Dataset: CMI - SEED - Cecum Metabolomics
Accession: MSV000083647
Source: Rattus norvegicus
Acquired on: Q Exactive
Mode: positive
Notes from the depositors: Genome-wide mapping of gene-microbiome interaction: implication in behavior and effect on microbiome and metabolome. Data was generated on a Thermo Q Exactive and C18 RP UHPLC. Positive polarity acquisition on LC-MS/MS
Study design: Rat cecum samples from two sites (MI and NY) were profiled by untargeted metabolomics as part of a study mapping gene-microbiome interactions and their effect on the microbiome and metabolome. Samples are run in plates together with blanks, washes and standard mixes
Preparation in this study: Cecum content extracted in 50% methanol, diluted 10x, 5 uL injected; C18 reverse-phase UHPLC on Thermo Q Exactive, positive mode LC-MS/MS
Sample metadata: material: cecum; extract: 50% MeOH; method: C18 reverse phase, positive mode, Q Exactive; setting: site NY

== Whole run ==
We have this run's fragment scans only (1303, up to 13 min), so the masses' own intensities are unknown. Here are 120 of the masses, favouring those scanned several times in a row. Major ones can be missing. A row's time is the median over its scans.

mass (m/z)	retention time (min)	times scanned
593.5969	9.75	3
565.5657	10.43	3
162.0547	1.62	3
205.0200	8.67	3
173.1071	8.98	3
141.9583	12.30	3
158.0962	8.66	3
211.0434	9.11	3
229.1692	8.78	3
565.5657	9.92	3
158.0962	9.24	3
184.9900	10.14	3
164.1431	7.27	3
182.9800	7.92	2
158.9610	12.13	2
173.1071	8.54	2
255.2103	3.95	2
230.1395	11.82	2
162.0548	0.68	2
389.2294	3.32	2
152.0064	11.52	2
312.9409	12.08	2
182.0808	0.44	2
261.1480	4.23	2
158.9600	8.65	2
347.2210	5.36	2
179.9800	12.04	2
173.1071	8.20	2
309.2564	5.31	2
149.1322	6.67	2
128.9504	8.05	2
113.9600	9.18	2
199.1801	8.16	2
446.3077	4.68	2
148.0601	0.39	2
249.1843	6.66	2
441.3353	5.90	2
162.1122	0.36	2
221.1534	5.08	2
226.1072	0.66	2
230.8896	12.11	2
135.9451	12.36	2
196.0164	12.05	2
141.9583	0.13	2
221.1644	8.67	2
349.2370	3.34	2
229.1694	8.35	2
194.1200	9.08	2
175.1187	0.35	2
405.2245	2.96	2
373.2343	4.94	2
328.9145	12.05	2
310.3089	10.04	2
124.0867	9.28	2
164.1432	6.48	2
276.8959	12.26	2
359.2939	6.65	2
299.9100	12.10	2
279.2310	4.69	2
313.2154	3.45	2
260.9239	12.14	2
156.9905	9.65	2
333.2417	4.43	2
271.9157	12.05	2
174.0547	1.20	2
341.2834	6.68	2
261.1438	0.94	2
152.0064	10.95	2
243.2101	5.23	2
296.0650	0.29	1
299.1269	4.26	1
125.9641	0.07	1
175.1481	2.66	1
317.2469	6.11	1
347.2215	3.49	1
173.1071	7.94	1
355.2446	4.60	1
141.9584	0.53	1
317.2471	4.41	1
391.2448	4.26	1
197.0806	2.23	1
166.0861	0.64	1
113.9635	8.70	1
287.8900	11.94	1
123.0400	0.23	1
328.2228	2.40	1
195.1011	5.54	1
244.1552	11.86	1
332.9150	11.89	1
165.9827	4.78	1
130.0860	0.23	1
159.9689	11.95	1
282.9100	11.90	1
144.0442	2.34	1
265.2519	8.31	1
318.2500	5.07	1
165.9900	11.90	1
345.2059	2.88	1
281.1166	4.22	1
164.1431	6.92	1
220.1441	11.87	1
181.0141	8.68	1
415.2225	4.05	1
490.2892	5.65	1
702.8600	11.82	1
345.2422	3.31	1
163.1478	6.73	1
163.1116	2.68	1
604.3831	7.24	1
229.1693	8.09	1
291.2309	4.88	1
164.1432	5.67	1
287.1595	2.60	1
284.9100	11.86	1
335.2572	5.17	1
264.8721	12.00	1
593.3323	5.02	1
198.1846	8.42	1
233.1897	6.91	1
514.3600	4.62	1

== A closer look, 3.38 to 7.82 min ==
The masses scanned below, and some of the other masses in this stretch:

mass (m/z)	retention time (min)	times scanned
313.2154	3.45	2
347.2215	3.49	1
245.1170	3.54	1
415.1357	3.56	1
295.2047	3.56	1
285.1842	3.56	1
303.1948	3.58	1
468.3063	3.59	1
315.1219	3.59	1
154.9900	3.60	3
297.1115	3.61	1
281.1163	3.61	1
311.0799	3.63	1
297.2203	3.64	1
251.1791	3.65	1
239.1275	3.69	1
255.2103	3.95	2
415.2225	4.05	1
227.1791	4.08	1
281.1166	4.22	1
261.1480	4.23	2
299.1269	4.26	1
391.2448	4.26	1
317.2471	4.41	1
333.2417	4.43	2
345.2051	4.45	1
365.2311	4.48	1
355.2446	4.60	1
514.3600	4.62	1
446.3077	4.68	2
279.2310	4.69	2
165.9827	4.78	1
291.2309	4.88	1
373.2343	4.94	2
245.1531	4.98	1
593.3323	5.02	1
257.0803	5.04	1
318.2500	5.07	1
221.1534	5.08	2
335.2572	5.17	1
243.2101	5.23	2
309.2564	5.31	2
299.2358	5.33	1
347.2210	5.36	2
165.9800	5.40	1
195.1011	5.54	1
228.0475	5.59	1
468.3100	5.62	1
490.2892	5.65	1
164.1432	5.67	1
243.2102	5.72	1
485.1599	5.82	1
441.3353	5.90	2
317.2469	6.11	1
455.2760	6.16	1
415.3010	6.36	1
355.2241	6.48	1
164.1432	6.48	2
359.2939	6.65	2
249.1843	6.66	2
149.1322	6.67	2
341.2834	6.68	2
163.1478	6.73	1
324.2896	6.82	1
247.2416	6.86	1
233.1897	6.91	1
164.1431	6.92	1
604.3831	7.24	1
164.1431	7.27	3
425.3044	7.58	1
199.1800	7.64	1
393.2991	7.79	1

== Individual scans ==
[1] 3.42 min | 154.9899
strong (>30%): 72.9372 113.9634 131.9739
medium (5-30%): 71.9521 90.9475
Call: Likely inorganic or metal-containing ion. Confidence 0.80.

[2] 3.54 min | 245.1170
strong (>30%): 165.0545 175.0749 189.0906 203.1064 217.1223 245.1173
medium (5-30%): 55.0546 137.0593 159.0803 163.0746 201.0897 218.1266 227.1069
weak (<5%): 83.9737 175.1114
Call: Composition C15H17O3+; not identified further. Confidence 1.00.
Fragment ions:
m/z 55.0546 C4H7+
m/z 137.0593 C8H9O2+
m/z 159.0803 C11H11O+ loss of C4H6O2
m/z 163.0746 C10H11O2+ loss of C5H6O
m/z 165.0545 C9H9O3+ loss of C6H8
m/z 175.0749 C11H11O2+ loss of C4H6O
m/z 175.1114 C12H15O+ loss of C3H2O2
m/z 189.0906 C12H13O2+ loss of C3H4O
m/z 201.0897 C13H13O2+ loss of C2H4O
m/z 203.1064 C13H15O2+ loss of C2H2O
m/z 217.1223 C14H17O2+ loss of CO
m/z 227.1069 C15H15O2+ loss of H2O
m/z 245.1173 C15H17O3+ (precursor)

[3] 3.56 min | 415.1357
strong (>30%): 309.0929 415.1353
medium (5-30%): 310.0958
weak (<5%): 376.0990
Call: Composition C20H24NaO8+; not identified further. Confidence 0.92.
Fragment ions:
m/z 309.0929 C13H18NaO7+
m/z 415.1353 C20H24NaO8+ (precursor)

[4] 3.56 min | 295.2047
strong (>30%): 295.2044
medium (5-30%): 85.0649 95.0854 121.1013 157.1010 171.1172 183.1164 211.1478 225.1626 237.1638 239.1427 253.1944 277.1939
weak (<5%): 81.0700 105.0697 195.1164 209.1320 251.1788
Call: Composition C21H27O+; not identified further. Confidence 0.99. Class: Steroids and steroid derivatives.
Fragment ions:
m/z 81.0700 C6H9+
m/z 85.0649 C5H9O+
m/z 95.0854 C7H11+
m/z 105.0697 C8H9+
m/z 121.1013 C9H13+
m/z 157.1010 C12H13+
m/z 171.1172 C13H15+
m/z 183.1164 C14H15+
m/z 195.1164 C15H15+
m/z 209.1320 C16H17+ loss of C5H10O
m/z 211.1478 C16H19+ loss of C5H8O
m/z 225.1626 C17H21+ loss of C4H6O
m/z 237.1638 C18H21+ loss of C3H6O
m/z 239.1427 C17H19O+ loss of C4H8
m/z 251.1788 C19H23+ loss of C2H4O
m/z 253.1944 C19H25+ loss of C2H2O
m/z 277.1939 C21H25+ loss of H2O
m/z 295.2044 C21H27O+ (precursor)

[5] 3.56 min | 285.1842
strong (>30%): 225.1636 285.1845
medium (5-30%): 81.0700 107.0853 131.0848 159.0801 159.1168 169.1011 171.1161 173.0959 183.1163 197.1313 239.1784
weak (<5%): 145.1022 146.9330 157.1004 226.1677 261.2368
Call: Composition C19H25O2+; not identified further. Confidence 1.00.
Fragment ions:
m/z 81.0700 C6H9+
m/z 107.0853 C8H11+
m/z 131.0848 C10H11+
m/z 157.1004 C12H13+
m/z 159.0801 C11H11O+
m/z 159.1168 C12H15+
m/z 169.1011 C13H13+
m/z 171.1161 C13H15+
m/z 173.0959 C12H13O+
m/z 183.1163 C14H15+
m/z 197.1313 C15H17+ loss of C4H8O2
m/z 225.1636 C17H21+ loss of C2H4O2
m/z 239.1784 C18H23+ loss of CH2O2
m/z 285.1845 C19H25O2+ (precursor)

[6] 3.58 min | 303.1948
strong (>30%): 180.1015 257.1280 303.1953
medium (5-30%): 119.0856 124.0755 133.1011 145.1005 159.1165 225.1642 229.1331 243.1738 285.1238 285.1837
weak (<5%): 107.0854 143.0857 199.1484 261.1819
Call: Composition C19H27O3+; not identified further. This scan alone may not settle the call. Much of the strong signal is not assigned to this ion.

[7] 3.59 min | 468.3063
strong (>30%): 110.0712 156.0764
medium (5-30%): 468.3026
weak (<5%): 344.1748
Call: Best ion formula, uncertain: C24H42N3O6+. Confidence 0.65.
Fragment ions:
m/z 110.0712 C5H8N3+
m/z 156.0764 C6H10N3O2+
m/z 468.3026 C24H42N3O6+ (precursor)

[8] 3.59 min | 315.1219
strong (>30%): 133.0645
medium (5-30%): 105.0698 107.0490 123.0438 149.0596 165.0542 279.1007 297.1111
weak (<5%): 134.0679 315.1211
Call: Ion C18H19O5+, likely [M+H]+ of C18H18O5; structure open. Confidence 0.99.
Fragment ions:
m/z 105.0698 C8H9+
m/z 107.0490 C7H7O+
m/z 123.0438 C7H7O2+
m/z 133.0645 C9H9O+
m/z 149.0596 C9H9O2+
m/z 165.0542 C9H9O3+
m/z 279.1007 C18H15O3+ loss of 2 H2O
m/z 297.1111 C18H17O4+ loss of H2O
m/z 315.1211 C18H19O5+ (precursor)
Chance of each structure for C18H18O5 [M+H]+:
5-Hydroxyenterolactone, O=C1OCC(Cc2cccc(O)c2)C1Cc1cc(O)cc(O)c1, p=0.26
4'-Hydroxyenterolactone, O=C1OCC(Cc2ccc(O)c(O)c2)C1Cc1cccc(O)c1, p=0.10
4-Hydroxyenterolactone, O=C1OCC(Cc2cccc(O)c2)C1Cc1ccc(O)c(O)c1, p=0.08
6'-Hydroxyenterolactone, O=C1OCC(Cc2cc(O)ccc2O)C1Cc1cccc(O)c1, p=0.04
6-Hydroxyenterolactone, O=C1OCC(Cc2cccc(O)c2)C1Cc1cc(O)ccc1O, p=0.04
none of these, p=0.48

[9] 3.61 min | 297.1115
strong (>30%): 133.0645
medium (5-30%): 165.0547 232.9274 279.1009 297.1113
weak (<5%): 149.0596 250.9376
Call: Appears at about the same time as scan 8, and together they fit one molecule, C18H18O5, as [M+H]+ there and [M+H-H2O]+ here. So this ion is probably C18H17O4+.
Fragment ions:
m/z 133.0645 C9H9O+
m/z 149.0596 C9H9O2+
m/z 165.0547 C9H9O3+
m/z 279.1009 C18H15O3+ loss of H2O
m/z 297.1113 C18H17O4+ (precursor)

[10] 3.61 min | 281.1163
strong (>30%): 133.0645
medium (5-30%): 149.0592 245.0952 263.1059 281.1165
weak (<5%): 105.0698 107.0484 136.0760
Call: Composition C18H17O3+; not identified further. Confidence 0.98.
Fragment ions:
m/z 105.0698 C8H9+
m/z 107.0484 C7H7O+
m/z 133.0645 C9H9O+
m/z 149.0592 C9H9O2+
m/z 245.0952 C18H13O+ loss of 2 H2O
m/z 263.1059 C18H15O2+ loss of H2O
m/z 281.1165 C18H17O3+ (precursor)

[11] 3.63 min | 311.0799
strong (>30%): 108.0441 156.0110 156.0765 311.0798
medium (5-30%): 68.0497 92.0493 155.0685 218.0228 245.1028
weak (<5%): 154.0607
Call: [M+H]+, C12H14N4O4S, COc1cc(NS(=O)(=O)c2ccc(N)cc2)nc(OC)n1, Sulfadimethoxine [level 2] Alternative with the same formula: Sulfadoxine (COc1ncnc(NS(=O)(=O)c2ccc(N)cc2)c1OC).
Fragment ions:
m/z 92.0493 C6H6N+
m/z 108.0441 C6H6NO+
m/z 154.0607 C6H8N3O2+
m/z 156.0110 C6H6NO2S+
m/z 156.0765 C6H10N3O2+
m/z 218.0228 C6H8N3O4S+ loss of C6H7N
m/z 245.1028 C12H13N4O2+ loss of H2O2S
m/z 311.0798 C12H15N4O4S+ (precursor)

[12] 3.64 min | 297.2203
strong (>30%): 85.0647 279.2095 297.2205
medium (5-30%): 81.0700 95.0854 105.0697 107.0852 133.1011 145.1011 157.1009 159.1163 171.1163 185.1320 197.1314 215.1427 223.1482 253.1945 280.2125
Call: Composition C21H29O+; not identified further. Confidence 0.96.
Fragment ions:
m/z 81.0700 C6H9+
m/z 85.0647 C5H9O+
m/z 95.0854 C7H11+
m/z 105.0697 C8H9+
m/z 107.0852 C8H11+
m/z 133.1011 C10H13+
m/z 145.1011 C11H13+
m/z 157.1009 C12H13+
m/z 159.1163 C12H15+
m/z 171.1163 C13H15+
m/z 185.1320 C14H17+
m/z 197.1314 C15H17+
m/z 215.1427 C15H19O+ loss of C6H10
m/z 223.1482 C17H19+ loss of C4H10O
m/z 253.1945 C19H25+ loss of C2H4O
m/z 279.2095 C21H27+ loss of H2O
m/z 297.2205 C21H29O+ (precursor)

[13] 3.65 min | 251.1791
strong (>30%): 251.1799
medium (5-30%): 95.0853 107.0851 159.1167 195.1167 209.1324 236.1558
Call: Best ion formula, uncertain: C19H23+. Confidence 0.78.
Fragment ions:
m/z 95.0853 C7H11+
m/z 107.0851 C8H11+
m/z 159.1167 C12H15+ loss of C7H8
m/z 195.1167 C15H15+ loss of C4H8
m/z 209.1324 C16H17+ loss of C3H6
m/z 236.1558 C18H20+•
m/z 251.1799 C19H23+ (precursor)

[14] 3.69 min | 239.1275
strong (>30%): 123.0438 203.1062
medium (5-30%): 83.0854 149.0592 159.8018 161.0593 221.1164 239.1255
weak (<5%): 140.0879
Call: Ion C13H19O4+, likely [M+H]+ of C13H18O4; structure open. Confidence 0.93.
Fragment ions:
m/z 83.0854 C6H11+
m/z 123.0438 C7H7O2+
m/z 149.0592 C9H9O2+ loss of C4H10O2
m/z 161.0593 C10H9O2+
m/z 203.1062 C13H15O2+ loss of 2 H2O
m/z 221.1164 C13H17O3+ loss of H2O
m/z 239.1255 C13H19O4+ (precursor)
Chance of each structure for C13H18O4 [M+H]+:
7-(3,5-dihydroxyphenyl)heptanoic acid, O=C(O)CCCCCCc1cc(O)cc(O)c1 (in silico), p=0.19
none of these, p=0.81

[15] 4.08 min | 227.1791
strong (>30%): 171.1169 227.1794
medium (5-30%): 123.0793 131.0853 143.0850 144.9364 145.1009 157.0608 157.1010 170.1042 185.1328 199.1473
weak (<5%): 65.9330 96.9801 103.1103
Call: Composition C17H23+; not identified further. Confidence 0.99.
Fragment ions:
m/z 131.0853 C10H11+ loss of C7H12
m/z 143.0850 C11H11+ loss of C6H12
m/z 145.1009 C11H13+ loss of C6H10
m/z 157.1010 C12H13+ loss of C5H10
m/z 171.1169 C13H15+ loss of C4H8
m/z 185.1328 C14H17+ loss of C3H6
m/z 199.1473 C15H19+ loss of C2H4
m/z 227.1794 C17H23+ (precursor)
Chance of each structure for C17H24O [M+H-H2O]+:
1,1,4a,6-tetramethyl-3,4,9,9a-tetrahydro-2H-fluoren-9-ol, Cc1ccc2c(c1)C1(C)CCCC(C)(C)C1C2O, p=0.06
CC1(C)CCC(C)(C)c2cc3c(cc21)CCC3O, p=0.04
none of these, p=0.90

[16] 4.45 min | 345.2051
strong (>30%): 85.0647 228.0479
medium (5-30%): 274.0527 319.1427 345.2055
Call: Composition C21H29O4+; not identified further. Confidence 0.97.
Fragment ions:
m/z 85.0647 C5H9O+
m/z 345.2055 C21H29O4+ (precursor)
Chance of each structure for C21H28O4 [M+H]+:
Cc1c(C(O)C2CCCCC2)oc2ccc(OCC3CCCO3)cc12, p=0.09
Cc1c(C(O)C2CCCCC2)oc2ccc(OC3CCOCC3)cc12, p=0.03
none of these, p=0.88

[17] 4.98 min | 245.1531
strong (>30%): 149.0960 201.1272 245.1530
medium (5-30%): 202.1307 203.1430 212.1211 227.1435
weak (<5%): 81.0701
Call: Composition C16H21O2+; not identified further. Confidence 1.00.
Fragment ions:
m/z 81.0701 C6H9+
m/z 149.0960 C10H13O+ loss of C6H8O
m/z 201.1272 C14H17O+ loss of C2H4O
m/z 203.1430 C14H19O+ loss of C2H2O
m/z 227.1435 C16H19O+ loss of H2O
m/z 245.1530 C16H21O2+ (precursor)

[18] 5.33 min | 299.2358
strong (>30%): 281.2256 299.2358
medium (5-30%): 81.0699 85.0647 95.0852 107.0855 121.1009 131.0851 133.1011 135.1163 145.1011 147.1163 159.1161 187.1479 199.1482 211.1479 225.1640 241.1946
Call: pregnenolone, C21H32O2, [M+H-H2O]+, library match (level 2). SMILES CC(=O)C1CCC2C3CC=C4CC(O)CCC4(C)C3CCC12C.
Fragment ions:
m/z 81.0699 C6H9+
m/z 85.0647 C5H9O+
m/z 95.0852 C7H11+
m/z 107.0855 C8H11+
m/z 121.1009 C9H13+
m/z 131.0851 C10H11+
m/z 133.1011 C10H13+
m/z 135.1163 C10H15+
m/z 145.1011 C11H13+
m/z 147.1163 C11H15+
m/z 159.1161 C12H15+
m/z 187.1479 C14H19+
m/z 199.1482 C15H19+
m/z 211.1479 C16H19+ loss of C5H12O
m/z 225.1640 C17H21+ loss of C4H10O
m/z 241.1946 C18H25+ loss of C3H6O
m/z 281.2256 C21H29+ loss of H2O
m/z 299.2358 C21H31O+ (precursor)

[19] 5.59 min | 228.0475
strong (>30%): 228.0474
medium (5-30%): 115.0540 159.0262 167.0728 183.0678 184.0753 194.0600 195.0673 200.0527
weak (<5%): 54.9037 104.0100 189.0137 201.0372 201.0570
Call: C13H10NOS+ fits the precursor's mass; [M+H]+ of C13H9NOS. Structure not assigned.
Fragment ions:
m/z 115.0540 C9H7+
m/z 159.0262 C10H7S+ loss of C3H3NO
m/z 167.0728 C12H9N+•
m/z 183.0678 C12H9NO+•
m/z 184.0753 C12H10NO+ loss of CS
m/z 194.0600 C13H8NO+ loss of H2S
m/z 195.0673 C13H9NO+•
m/z 200.0527 C12H10NS+ loss of CO
m/z 201.0372 C12H9OS+ loss of HCN
m/z 228.0474 C13H10NOS+ (precursor)

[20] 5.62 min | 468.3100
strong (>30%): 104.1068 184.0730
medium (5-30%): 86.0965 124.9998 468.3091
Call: Composition C22H47NO7P+; not identified further. Confidence 1.00. Class: Glycerophospholipids.
Fragment ions:
m/z 86.0965 C5H12N+
m/z 104.1068 C5H14NO+
m/z 124.9998 C2H6O4P+
m/z 184.0730 C5H15NO4P+
m/z 468.3091 C22H47NO7P+ (precursor)

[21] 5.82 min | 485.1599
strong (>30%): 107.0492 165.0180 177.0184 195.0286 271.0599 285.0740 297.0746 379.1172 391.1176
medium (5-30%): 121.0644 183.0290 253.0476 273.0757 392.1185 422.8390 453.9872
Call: Ion C29H25O7+, likely [M+H]+ of C29H24O7; structure open. Confidence 1.00. Class: Diarylheptanoids.
Fragment ions:
m/z 107.0492 C7H7O+
m/z 121.0644 C8H9O+
m/z 165.0180 C8H5O4+
m/z 177.0184 C9H5O4+
m/z 183.0290 C8H7O5+
m/z 195.0286 C9H7O5+
m/z 271.0599 C15H11O5+
m/z 273.0757 C15H13O5+
m/z 297.0746 C17H13O5+
m/z 379.1172 C22H19O6+
m/z 391.1176 C23H19O6+ loss of C6H6O

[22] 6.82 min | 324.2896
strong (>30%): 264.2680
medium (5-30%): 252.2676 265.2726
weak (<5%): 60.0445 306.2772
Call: Composition C20H38NO2+; not identified further. Confidence 1.00. Class: Sphingolipids.
Fragment ions:
m/z 60.0445 C2H6NO+
m/z 252.2676 C17H34N+ loss of C3H4O2
m/z 264.2680 C18H34N+ loss of C2H4O2

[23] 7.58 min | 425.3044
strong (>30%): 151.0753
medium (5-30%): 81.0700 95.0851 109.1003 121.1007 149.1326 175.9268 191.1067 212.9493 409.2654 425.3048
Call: Composition C28H41O3+; not identified further. Confidence 0.98.
Fragment ions:
m/z 81.0700 C6H9+
m/z 95.0851 C7H11+
m/z 109.1003 C8H13+
m/z 121.1007 C9H13+
m/z 149.1326 C11H17+
m/z 151.0753 C9H11O2+
m/z 191.1067 C12H15O2+
m/z 425.3048 C28H41O3+ (precursor)

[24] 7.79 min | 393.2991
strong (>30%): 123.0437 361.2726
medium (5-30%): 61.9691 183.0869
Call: Composition C24H41O4+; not identified further. Confidence 0.91.
Fragment ions:
m/z 123.0437 C7H7O2+
m/z 361.2726 C23H37O3+ loss of CH4O
Chance of each structure for C24H40O4 [M+H]+:
hexadecyl 2-(3,4-dihydroxyphenyl)acetate, CCCCCCCCCCCCCCCCOC(=O)Cc1ccc(O)c(O)c1, p=0.11
Dihydromerulinic acid A, CCCCCCCCCCCCCCCCCc1cc(O)cc(O)c1C(=O)O, p=0.03
none of these, p=0.86

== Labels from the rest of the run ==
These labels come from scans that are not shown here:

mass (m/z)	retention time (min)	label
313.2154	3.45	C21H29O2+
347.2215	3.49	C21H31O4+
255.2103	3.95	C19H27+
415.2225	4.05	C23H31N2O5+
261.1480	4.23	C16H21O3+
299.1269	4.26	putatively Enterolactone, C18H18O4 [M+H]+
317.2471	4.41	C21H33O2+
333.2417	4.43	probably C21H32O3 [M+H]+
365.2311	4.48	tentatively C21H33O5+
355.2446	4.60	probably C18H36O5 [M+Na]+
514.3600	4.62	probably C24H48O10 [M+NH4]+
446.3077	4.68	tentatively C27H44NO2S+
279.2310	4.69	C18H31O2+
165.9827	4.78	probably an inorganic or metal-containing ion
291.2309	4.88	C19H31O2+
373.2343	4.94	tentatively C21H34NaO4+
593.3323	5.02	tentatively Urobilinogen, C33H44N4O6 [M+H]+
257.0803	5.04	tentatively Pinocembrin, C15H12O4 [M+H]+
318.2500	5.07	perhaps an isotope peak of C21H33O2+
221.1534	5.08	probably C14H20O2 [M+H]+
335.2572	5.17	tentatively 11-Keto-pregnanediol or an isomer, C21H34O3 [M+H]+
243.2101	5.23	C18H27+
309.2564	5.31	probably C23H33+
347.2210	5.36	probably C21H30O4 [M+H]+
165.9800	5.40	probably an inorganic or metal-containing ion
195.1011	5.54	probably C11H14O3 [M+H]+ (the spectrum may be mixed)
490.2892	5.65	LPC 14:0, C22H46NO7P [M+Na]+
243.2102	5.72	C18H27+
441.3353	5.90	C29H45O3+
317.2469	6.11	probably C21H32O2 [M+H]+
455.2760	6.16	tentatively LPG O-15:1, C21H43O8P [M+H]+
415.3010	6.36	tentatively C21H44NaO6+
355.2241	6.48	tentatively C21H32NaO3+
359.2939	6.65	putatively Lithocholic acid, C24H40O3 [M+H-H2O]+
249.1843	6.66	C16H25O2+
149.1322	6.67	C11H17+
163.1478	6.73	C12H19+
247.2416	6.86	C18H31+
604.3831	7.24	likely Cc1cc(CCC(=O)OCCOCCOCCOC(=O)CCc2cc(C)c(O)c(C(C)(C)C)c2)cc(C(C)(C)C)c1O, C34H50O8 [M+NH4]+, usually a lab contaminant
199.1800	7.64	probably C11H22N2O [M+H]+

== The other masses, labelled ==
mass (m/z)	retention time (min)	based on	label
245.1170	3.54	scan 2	C15H17O3+
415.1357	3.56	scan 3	C20H24NaO8+
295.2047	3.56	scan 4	C21H27O+
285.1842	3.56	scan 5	C19H25O2+
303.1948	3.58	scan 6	probably C19H27O3+ (the spectrum may be mixed)
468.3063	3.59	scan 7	tentatively C24H42N3O6+
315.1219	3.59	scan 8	probably C18H18O5 [M+H]+
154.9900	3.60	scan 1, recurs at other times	probably an inorganic or metal-containing ion (perhaps background, or a peak's tail)
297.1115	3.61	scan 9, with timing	probably [M+H-H2O]+ of the molecule that gives 315.1219 (C18H18O5)
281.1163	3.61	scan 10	C18H17O3+
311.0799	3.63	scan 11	putatively Sulfadimethoxine or an isomer, C12H14N4O4S [M+H]+, often an added standard
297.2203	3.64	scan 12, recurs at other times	C21H29O+ (perhaps background, or a peak's tail)
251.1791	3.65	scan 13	tentatively C19H23+
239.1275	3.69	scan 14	probably C13H18O4 [M+H]+
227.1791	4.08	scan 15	C17H23+
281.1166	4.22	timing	probably [M+H-H2O]+ of the molecule that gives 299.1269 (putatively Enterolactone)
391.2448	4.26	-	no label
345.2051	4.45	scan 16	C21H29O4+
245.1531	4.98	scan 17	C16H21O2+
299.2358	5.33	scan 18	putatively pregnenolone, C21H32O2 [M+H-H2O]+
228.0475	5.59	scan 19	probably C13H9NOS [M+H]+
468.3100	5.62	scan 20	C22H47NO7P+
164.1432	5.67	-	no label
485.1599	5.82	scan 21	probably C29H24O7 [M+H]+
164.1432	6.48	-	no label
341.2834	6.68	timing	probably [M+H-2H2O]+ of the molecule that gives 359.2939 (putatively Lithocholic acid)
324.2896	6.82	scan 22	C20H38NO2+
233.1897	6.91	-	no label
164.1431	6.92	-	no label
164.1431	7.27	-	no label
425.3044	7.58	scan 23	C28H41O3+
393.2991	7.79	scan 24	C24H41O4+

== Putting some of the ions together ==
- At 3.59 min, 2 masses probably come from one molecule, C18H18O5: 315.1219 [M+H]+ and 297.1115 [M+H-H2O]+.
- At 4.26 min, 2 masses probably come from one molecule, putatively Enterolactone (C18H18O4): 299.1269 [M+H]+ and 281.1166 [M+H-H2O]+.
- At 6.65 min, 2 masses probably come from one molecule, putatively Lithocholic acid (C24H40O3): 359.2939 [M+H-H2O]+ and 341.2834 [M+H-2H2O]+.